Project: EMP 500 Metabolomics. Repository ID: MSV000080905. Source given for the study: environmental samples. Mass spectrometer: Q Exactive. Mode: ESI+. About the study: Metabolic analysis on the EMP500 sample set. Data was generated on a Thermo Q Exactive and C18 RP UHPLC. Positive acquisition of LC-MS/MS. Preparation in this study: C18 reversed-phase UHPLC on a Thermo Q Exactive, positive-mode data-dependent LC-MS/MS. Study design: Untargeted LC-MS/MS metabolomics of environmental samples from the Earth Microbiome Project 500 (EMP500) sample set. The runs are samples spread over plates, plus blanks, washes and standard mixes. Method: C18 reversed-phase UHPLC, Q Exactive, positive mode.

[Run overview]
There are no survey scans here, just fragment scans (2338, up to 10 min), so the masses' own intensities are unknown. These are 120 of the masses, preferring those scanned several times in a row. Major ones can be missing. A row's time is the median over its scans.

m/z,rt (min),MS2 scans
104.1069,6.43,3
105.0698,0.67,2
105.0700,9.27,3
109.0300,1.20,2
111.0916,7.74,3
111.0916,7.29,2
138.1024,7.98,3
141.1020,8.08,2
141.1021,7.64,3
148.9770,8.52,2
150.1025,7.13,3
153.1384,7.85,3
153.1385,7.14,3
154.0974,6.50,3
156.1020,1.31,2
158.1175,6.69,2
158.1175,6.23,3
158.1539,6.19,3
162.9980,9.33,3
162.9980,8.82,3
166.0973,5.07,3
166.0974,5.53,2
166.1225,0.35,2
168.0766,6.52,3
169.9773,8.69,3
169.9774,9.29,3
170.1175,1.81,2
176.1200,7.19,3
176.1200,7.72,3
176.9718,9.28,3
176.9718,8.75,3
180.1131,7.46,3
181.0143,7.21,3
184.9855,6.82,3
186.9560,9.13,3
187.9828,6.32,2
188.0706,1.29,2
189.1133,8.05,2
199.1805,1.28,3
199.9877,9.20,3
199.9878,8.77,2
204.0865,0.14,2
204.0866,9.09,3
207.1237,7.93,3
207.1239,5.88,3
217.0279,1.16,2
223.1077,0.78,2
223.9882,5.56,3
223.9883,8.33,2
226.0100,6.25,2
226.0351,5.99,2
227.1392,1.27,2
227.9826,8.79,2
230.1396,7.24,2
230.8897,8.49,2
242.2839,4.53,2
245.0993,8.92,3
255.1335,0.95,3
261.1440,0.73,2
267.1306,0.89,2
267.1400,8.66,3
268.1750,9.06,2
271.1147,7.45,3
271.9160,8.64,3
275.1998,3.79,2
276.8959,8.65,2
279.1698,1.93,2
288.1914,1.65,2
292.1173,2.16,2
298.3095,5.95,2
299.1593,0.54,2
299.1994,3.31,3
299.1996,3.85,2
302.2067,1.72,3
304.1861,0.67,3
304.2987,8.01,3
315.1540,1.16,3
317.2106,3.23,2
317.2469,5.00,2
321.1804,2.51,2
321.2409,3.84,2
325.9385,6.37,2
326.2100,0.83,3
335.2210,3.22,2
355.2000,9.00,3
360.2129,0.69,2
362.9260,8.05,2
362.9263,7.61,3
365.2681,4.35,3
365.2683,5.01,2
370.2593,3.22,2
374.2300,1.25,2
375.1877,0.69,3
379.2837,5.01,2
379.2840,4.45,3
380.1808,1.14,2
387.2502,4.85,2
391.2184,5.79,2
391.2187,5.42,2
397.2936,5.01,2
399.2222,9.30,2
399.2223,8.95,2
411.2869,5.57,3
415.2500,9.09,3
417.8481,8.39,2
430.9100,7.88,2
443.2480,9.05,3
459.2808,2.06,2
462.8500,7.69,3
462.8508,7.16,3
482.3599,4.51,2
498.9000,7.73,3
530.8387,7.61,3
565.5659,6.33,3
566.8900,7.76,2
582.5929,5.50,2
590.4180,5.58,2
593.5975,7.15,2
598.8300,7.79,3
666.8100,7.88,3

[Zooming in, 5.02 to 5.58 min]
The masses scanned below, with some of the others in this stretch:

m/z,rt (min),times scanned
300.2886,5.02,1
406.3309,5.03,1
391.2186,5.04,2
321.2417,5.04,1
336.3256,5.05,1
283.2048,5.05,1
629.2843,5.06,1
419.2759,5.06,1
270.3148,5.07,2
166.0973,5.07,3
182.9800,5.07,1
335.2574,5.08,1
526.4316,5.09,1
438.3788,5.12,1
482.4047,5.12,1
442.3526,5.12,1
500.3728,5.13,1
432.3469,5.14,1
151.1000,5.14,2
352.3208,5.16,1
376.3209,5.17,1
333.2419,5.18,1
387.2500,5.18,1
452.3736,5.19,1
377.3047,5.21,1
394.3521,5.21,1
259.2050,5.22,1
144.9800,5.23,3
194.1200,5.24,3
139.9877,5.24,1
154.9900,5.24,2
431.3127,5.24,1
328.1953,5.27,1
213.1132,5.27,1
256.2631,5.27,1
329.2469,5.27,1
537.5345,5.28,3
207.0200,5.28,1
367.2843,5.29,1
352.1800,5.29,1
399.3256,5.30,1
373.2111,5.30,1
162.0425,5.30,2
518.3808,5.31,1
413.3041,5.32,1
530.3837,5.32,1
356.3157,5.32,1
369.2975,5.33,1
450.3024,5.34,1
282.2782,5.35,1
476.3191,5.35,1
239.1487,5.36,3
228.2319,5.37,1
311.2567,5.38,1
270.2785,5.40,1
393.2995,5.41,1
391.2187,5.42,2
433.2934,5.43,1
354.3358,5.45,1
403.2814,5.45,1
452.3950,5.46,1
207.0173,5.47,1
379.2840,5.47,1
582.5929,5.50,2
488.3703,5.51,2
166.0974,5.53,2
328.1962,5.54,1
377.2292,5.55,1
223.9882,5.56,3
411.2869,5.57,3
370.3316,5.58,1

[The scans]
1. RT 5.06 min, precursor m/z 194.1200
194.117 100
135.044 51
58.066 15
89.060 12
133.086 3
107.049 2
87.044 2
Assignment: Ion C11H16NO2+, likely [M+H]+ of C11H15NO2; structure open. Confidence 0.83.
Candidates for C11H15NO2 [M+H]+, with the chance of each: Butyl 4-aminobenzoate, CCCCOC(=O)c1ccc(N)cc1, p=0.20 | pentyl pyridine-4-carboxylate, CCCCCOC(=O)c1ccncc1, p=0.04 | none of these, p=0.76
Peak assignments: 58.066: C3H8N+ | 135.044: C8H7O2+ | 194.117: C11H16NO2+ (precursor)

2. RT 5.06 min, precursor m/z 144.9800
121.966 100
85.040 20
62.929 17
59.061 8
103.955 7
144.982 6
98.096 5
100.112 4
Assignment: Reads as inorganic or metal-containing ion. A better scan would help confirm this. Confidence 0.78.

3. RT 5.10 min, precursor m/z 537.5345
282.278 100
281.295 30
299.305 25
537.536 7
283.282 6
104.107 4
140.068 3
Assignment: Tentatively N-[2-(hexadecanoylamino)ethyl]hexadecanamide, CCCCCCCCCCCCCCCC(=O)NCCNC(=O)CCCCCCCCCCCCCCC or a related isomer (C34H68N2O2, [M+H]+). Confidence 0.68. Class: Fatty Acyls.
Peak assignments: 104.107: C5H14NO+ | 281.295: C18H37N2+ | 282.278: C18H36NO+ | 299.305: C18H39N2O+ | 537.536: C34H69N2O2+ (precursor)

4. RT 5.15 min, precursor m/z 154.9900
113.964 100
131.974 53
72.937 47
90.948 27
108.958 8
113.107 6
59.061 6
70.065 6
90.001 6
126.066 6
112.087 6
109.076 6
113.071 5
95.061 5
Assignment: Reads as inorganic or metal-containing ion. Confidence 0.80.

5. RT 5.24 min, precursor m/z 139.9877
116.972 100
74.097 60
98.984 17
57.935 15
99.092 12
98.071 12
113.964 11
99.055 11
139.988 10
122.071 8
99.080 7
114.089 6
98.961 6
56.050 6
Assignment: Reads as inorganic or metal-containing ion. A better scan would help confirm this. Confidence 0.78.

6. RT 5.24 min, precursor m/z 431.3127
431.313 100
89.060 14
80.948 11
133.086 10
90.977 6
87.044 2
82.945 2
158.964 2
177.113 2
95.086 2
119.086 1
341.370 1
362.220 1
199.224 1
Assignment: Ion formula probably C27H43O4+. A better scan would help confirm this. Confidence 0.88.
Peak assignments: 87.044: C4H7O2+ | 95.086: C7H11+ | 119.086: C9H11+ | 431.313: C27H43O4+ (precursor)

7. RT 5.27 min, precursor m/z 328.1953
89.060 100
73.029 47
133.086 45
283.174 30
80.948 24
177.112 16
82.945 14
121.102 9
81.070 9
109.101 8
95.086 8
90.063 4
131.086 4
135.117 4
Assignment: Likely O=COCCOCCOCCOCCOCCOCCO (C13H26O8, [M+NH4]+). Confidence 0.73.
Candidates for C13H26O8 [M+NH4]+, with the chance of each: O=COCCOCCOCCOCCOCCOCCO, p=0.73 | none of these, p=0.27
Peak assignments: 73.029: C3H5O2+ | 81.070: C6H9+ | 89.060: C4H9O2+ | 95.086: C7H11+ | 109.101: C8H13+ | 121.102: C9H13+ | 133.086: C6H13O3+ | 177.112: C8H17O4+ | 283.174: C12H27O7+

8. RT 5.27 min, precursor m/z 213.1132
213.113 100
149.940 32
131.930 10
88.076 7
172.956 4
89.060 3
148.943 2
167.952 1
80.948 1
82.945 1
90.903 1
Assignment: Reads as inorganic or metal-containing ion. Confidence 0.80.

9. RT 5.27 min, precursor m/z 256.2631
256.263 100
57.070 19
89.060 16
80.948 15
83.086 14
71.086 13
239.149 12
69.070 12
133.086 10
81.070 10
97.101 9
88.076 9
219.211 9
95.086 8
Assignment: Ion C16H34NO+, likely [M+H]+ of C16H33NO; structure open. Confidence 0.73.
Candidates for C16H33NO [M+H]+, with the chance of each: Palmitamide, CCCCCCCCCCCCCCCC(N)=O, p=0.22 | none of these, p=0.78
Peak assignments: 57.070: C4H9+ | 69.070: C5H9+ | 71.086: C5H11+ | 81.070: C6H9+ | 83.086: C6H11+ | 88.076: C4H10NO+ | 95.086: C7H11+ | 97.101: C7H13+ | 256.263: C16H34NO+ (precursor)

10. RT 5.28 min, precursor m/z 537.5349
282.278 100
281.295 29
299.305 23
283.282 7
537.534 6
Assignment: Tentatively N-[2-(hexadecanoylamino)ethyl]hexadecanamide, CCCCCCCCCCCCCCCC(=O)NCCNC(=O)CCCCCCCCCCCCCCC or a related isomer (C34H68N2O2, [M+H]+). Confidence 0.68. Class: Fatty Acyls.
Peak assignments: 281.295: C18H37N2+ | 282.278: C18H36NO+ | 299.305: C18H39N2O+ | 537.534: C34H69N2O2+ (precursor)

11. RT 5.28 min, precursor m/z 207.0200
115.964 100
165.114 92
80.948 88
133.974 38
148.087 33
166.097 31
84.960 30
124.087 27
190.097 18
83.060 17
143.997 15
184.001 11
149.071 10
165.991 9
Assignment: Unknown.

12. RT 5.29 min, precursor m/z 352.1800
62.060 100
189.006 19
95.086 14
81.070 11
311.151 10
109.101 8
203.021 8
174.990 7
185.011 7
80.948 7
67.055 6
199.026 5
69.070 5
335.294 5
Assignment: Reads as metal adduct ion. A better scan would help confirm this. Confidence 0.72.

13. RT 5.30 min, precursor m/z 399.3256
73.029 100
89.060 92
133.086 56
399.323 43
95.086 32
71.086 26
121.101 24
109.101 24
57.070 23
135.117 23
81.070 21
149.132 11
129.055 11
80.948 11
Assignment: The ion is C27H43O2+. Confidence 1.00.
Candidates, with the chance of each: 3-hydroxy-5-cholestenoic acid, CC(CCCC(C)C1CCC2C3CC=C4CC(O)CCC4(C)C3CCC12C)C(=O)O as [M+H-H2O]+, p=0.09 | 3beta,12alpha-Dihydroxy-5beta-cholestan-26-oic acid, CC(CCCC(C)C1CCC2C3CCC4CC(O)CCC4(C)C3CC(O)C12C)C(=O)O as [M+H-2H2O]+, p=0.04 | 3beta,7beta-Dihydroxy-5beta-cholestan-26-oic acid, CC(CCCC(C)C1CCC2C3C(O)CC4CC(O)CCC4(C)C3CCC12C)C(=O)O as [M+H-2H2O]+, p=0.03 | none of these, p=0.84
Peak assignments: 57.070: C4H9+ | 71.086: C5H11+ | 73.029: C3H5O2+ | 81.070: C6H9+ | 95.086: C7H11+ | 109.101: C8H13+ | 121.101: C9H13+ | 135.117: C10H15+ | 149.132: C11H17+ | 399.323: C27H43O2+ (precursor)

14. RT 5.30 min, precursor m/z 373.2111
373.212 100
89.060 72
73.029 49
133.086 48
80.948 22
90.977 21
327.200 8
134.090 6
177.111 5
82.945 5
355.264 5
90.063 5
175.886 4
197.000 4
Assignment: By mass alone: 133.086 C6H13O3+, 89.060 C4H9O2+, 73.029 C3H5O2+. Commonly read as 133.086 (polyethylene glycol unit), 89.060 (polyethylene glycol unit), though other structures fit.

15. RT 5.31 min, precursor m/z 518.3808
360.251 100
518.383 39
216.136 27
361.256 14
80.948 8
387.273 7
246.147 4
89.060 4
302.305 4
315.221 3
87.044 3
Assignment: Ion formula probably C29H53NNaO5+. Confidence 0.65.
Peak assignments: 216.136: C12H19NNaO+ | 246.147: C13H21NNaO2+ | 360.251: C20H35NNaO3+ | 518.383: C29H53NNaO5+ (precursor)

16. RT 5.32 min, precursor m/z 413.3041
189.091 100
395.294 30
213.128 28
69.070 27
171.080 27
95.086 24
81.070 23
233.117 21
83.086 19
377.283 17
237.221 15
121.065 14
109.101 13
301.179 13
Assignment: The ion is C27H41O3+. Confidence 1.00.
Peak assignments: 69.070: C5H9+ | 81.070: C6H9+ | 83.086: C6H11+ | 95.086: C7H11+ | 109.101: C8H13+ | 121.065: C8H9O+ | 171.080: C12H11O+ | 189.091: C12H13O2+ | 213.128: C15H17O+ | 233.117: C14H17O3+ | 237.221: C16H29O+ | 301.179: C19H25O3+ | 377.283: C27H37O+ | 395.294: C27H39O2+

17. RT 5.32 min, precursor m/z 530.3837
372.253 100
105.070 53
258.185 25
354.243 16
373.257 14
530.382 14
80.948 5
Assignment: Ion formula probably C32H52NO5+. Confidence 0.78.
Peak assignments: 105.070: C8H9+ | 258.185: C17H24NO+ | 354.243: C23H32NO2+ | 372.253: C23H34NO3+ | 530.382: C32H52NO5+ (precursor)

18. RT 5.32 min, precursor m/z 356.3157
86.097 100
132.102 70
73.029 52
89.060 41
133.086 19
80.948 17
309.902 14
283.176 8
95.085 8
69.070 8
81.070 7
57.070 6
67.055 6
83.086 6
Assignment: Ion C21H42NO3+, likely [M+H]+ of C21H41NO3; structure open. Confidence 0.99.
Candidates for C21H41NO3 [M+H]+, with the chance of each: 3-methyl-2-(pentadecanoylamino)pentanoic acid, CCCCCCCCCCCCCCC(=O)NC(C(=O)O)C(C)CC, p=0.06 | 4-methyl-2-(pentadecanoylamino)pentanoic acid, CCCCCCCCCCCCCCC(=O)NC(CC(C)C)C(=O)O (in silico), p=0.04 | none of these, p=0.90
Peak assignments: 57.070: C4H9+ | 67.055: C5H7+ | 69.070: C5H9+ | 73.029: C3H5O2+ | 81.070: C6H9+ | 83.086: C6H11+ | 86.097: C5H12N+ | 95.085: C7H11+ | 132.102: C6H14NO2+

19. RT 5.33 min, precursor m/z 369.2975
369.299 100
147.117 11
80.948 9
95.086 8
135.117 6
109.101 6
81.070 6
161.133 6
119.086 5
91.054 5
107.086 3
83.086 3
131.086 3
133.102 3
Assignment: The ion is C22H41O4+. Confidence 0.95.
Peak assignments: 81.070: C6H9+ | 83.086: C6H11+ | 91.054: C7H7+ | 95.086: C7H11+ | 107.086: C8H11+ | 109.101: C8H13+ | 119.086: C9H11+ | 131.086: C10H11+ | 133.102: C10H13+ | 135.117: C10H15+ | 147.117: C11H15+ | 161.133: C12H17+ | 369.299: C22H41O4+ (precursor)

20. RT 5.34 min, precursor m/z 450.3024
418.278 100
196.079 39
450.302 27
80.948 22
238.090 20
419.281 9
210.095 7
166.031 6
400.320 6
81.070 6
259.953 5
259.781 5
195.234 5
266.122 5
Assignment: Ion formula probably C26H44NO3S+. Confidence 0.70.
Candidates for C26H43NO3S [M+H]+, with the chance of each: CCCCCCCCCCC(=O)Nc1sc2c(c1C(=O)OC)CCC(C(C)(C)CC)C2, p=0.13 | CCCCCCCCCCCC(=O)Nc1sc2c(c1C(=O)OC)CCC(C(C)(C)C)C2, p=0.08 | none of these, p=0.79
Peak assignments: 81.070: C6H9+ | 166.031: C8H8NOS+ | 196.079: C10H14NOS+ | 210.095: C11H16NOS+ | 238.090: C12H16NO2S+ | 400.320: C26H42NO2+ | 418.278: C25H40NO2S+ | 450.302: C26H44NO3S+ (precursor)

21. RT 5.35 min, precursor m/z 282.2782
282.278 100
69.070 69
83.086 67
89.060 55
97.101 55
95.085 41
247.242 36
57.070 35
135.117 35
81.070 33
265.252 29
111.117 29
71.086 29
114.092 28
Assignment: The ion is C18H36NO+. Confidence 1.00. Class: Fatty Acyls.
Peak assignments: 57.070: C4H9+ | 69.070: C5H9+ | 71.086: C5H11+ | 81.070: C6H9+ | 83.086: C6H11+ | 95.085: C7H11+ | 97.101: C7H13+ | 111.117: C8H15+ | 114.092: C6H12NO+ | 135.117: C10H15+ | 247.242: C18H31+ | 265.252: C18H33O+ | 282.278: C18H36NO+ (precursor)

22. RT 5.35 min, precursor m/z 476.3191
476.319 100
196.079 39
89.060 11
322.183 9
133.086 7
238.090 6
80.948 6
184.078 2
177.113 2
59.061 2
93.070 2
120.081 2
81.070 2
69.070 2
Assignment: Ion formula probably C22H47NNaO8+. This ion alone may not settle the call.

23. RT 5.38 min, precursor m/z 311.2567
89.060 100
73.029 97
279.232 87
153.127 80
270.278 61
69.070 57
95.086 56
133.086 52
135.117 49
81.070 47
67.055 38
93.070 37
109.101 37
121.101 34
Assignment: A weak lead: FA 18:2;O methyl ester, C19H34O3, [M+H]+. Confidence 0.51.
Peak assignments: 67.055: C5H7+ | 69.070: C5H9+ | 73.029: C3H5O2+ | 81.070: C6H9+ | 93.070: C7H9+ | 95.086: C7H11+ | 109.101: C8H13+ | 121.101: C9H13+ | 135.117: C10H15+ | 153.127: C10H17O+ | 279.232: C18H31O2+

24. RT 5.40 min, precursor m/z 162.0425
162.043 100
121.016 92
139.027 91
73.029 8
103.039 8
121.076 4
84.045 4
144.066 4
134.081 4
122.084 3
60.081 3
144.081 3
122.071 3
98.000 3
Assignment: Reads as calcium adduct ion (CaC2H10N4O2+). Confidence 0.67.

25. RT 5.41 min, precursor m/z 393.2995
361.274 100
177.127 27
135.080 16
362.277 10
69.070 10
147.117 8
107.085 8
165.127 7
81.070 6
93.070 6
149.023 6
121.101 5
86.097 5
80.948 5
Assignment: The ion is C24H41O4+. Confidence 0.99.
Peak assignments: 69.070: C5H9+ | 81.070: C6H9+ | 93.070: C7H9+ | 107.085: C8H11+ | 121.101: C9H13+ | 135.080: C9H11O+ | 147.117: C11H15+ | 149.023: C8H5O3+ | 165.127: C11H17O+ | 177.127: C12H17O+ | 361.274: C23H37O3+

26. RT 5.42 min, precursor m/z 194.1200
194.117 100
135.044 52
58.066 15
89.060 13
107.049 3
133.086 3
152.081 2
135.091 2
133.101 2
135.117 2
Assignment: Ion C11H16NO2+, likely [M+H]+ of C11H15NO2; structure open. Confidence 0.89.
Peak assignments: 58.066: C3H8N+ | 107.049: C7H7O+ | 135.044: C8H7O2+ | 194.117: C11H16NO2+ (precursor)

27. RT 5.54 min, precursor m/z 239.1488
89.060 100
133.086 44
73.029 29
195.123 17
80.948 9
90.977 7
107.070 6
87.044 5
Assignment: Likely pentaethylene glycol, OCCOCCOCCOCCOCCO (C10H22O6, [M+H]+). Confidence 0.87.
Candidates for C10H22O6 [M+H]+, with the chance of each: pentaethylene glycol, OCCOCCOCCOCCOCCO, p=0.87 | none of these, p=0.13
Peak assignments: 73.029: C3H5O2+ | 87.044: C4H7O2+ | 89.060: C4H9O2+ | 107.070: C4H11O3+ | 133.086: C6H13O3+ | 195.123: C8H19O5+

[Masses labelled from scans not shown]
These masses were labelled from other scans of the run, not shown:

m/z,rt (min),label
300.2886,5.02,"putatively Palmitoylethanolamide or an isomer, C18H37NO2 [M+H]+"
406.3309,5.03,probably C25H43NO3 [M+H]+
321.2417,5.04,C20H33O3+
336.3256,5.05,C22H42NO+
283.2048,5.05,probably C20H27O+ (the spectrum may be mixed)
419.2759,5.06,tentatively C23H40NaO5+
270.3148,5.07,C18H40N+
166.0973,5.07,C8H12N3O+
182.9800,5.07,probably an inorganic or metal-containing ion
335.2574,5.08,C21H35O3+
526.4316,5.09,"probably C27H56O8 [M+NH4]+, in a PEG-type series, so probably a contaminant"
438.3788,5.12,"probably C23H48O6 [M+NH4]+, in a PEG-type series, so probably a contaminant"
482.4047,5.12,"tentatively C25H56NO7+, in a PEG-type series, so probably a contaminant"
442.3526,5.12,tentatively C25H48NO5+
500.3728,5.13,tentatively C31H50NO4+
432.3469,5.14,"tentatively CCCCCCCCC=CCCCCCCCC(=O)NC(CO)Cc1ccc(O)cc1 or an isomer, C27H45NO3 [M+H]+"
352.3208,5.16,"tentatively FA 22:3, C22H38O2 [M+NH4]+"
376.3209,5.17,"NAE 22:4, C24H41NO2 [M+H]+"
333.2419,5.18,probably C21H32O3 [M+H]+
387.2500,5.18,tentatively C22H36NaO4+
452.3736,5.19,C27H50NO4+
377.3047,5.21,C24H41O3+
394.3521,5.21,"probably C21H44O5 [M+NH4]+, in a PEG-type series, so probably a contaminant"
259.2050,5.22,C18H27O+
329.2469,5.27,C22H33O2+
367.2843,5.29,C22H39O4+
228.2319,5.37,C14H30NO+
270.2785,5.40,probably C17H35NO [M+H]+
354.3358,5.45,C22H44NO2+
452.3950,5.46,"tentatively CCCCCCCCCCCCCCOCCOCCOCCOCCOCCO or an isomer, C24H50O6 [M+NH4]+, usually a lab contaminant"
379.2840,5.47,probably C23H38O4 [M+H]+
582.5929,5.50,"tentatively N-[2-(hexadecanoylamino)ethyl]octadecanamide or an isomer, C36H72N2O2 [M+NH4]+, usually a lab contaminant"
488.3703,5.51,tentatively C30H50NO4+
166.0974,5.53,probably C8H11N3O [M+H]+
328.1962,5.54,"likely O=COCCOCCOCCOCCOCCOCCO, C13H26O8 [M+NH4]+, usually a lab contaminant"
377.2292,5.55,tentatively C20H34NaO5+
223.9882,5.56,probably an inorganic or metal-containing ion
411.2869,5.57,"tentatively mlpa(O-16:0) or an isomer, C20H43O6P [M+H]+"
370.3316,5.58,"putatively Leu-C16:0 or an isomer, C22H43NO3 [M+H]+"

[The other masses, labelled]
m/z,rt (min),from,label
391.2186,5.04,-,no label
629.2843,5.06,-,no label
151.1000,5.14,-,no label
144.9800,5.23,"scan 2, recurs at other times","probably an inorganic or metal-containing ion (perhaps background, or a peak's tail)"
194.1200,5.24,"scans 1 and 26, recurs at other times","probably C11H15NO2 [M+H]+ (perhaps background, or a peak's tail)"
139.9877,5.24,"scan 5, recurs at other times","probably an inorganic or metal-containing ion (perhaps background, or a peak's tail)"
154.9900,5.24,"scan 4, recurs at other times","probably an inorganic or metal-containing ion (perhaps background, or a peak's tail)"
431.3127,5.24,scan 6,tentatively C27H43O4+
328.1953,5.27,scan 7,"likely O=COCCOCCOCCOCCOCCOCCO, C13H26O8 [M+NH4]+, usually a lab contaminant"
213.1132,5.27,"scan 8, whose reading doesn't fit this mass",no label
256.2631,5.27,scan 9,probably C16H33NO [M+H]+
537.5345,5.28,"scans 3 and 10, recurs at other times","tentatively N-[2-(hexadecanoylamino)ethyl]hexadecanamide or an isomer, C34H68N2O2 [M+H]+, usually a lab contaminant (perhaps background, or a peak's tail)"
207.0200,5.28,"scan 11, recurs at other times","no label (perhaps background, or a peak's tail)"
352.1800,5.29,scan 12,probably a metal adduct ion
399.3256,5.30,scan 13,C27H43O2+
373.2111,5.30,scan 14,no label
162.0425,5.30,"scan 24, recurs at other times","probably a calcium adduct ion (perhaps background, or a peak's tail)"
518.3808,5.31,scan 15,tentatively C29H53NNaO5+
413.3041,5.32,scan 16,C27H41O3+
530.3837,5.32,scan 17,tentatively C32H52NO5+
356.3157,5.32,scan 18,probably C21H41NO3 [M+H]+
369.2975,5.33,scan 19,C22H41O4+
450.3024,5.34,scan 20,tentatively C26H44NO3S+
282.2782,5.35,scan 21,C18H36NO+
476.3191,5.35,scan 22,tentatively C22H47NNaO8+
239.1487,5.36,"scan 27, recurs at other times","likely pentaethylene glycol, C10H22O6 [M+H]+, usually a lab contaminant (perhaps background, or a peak's tail)"
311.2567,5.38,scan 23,"tentatively FA 18:2;O methyl ester, C19H34O3 [M+H]+"
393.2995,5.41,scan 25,C24H41O4+
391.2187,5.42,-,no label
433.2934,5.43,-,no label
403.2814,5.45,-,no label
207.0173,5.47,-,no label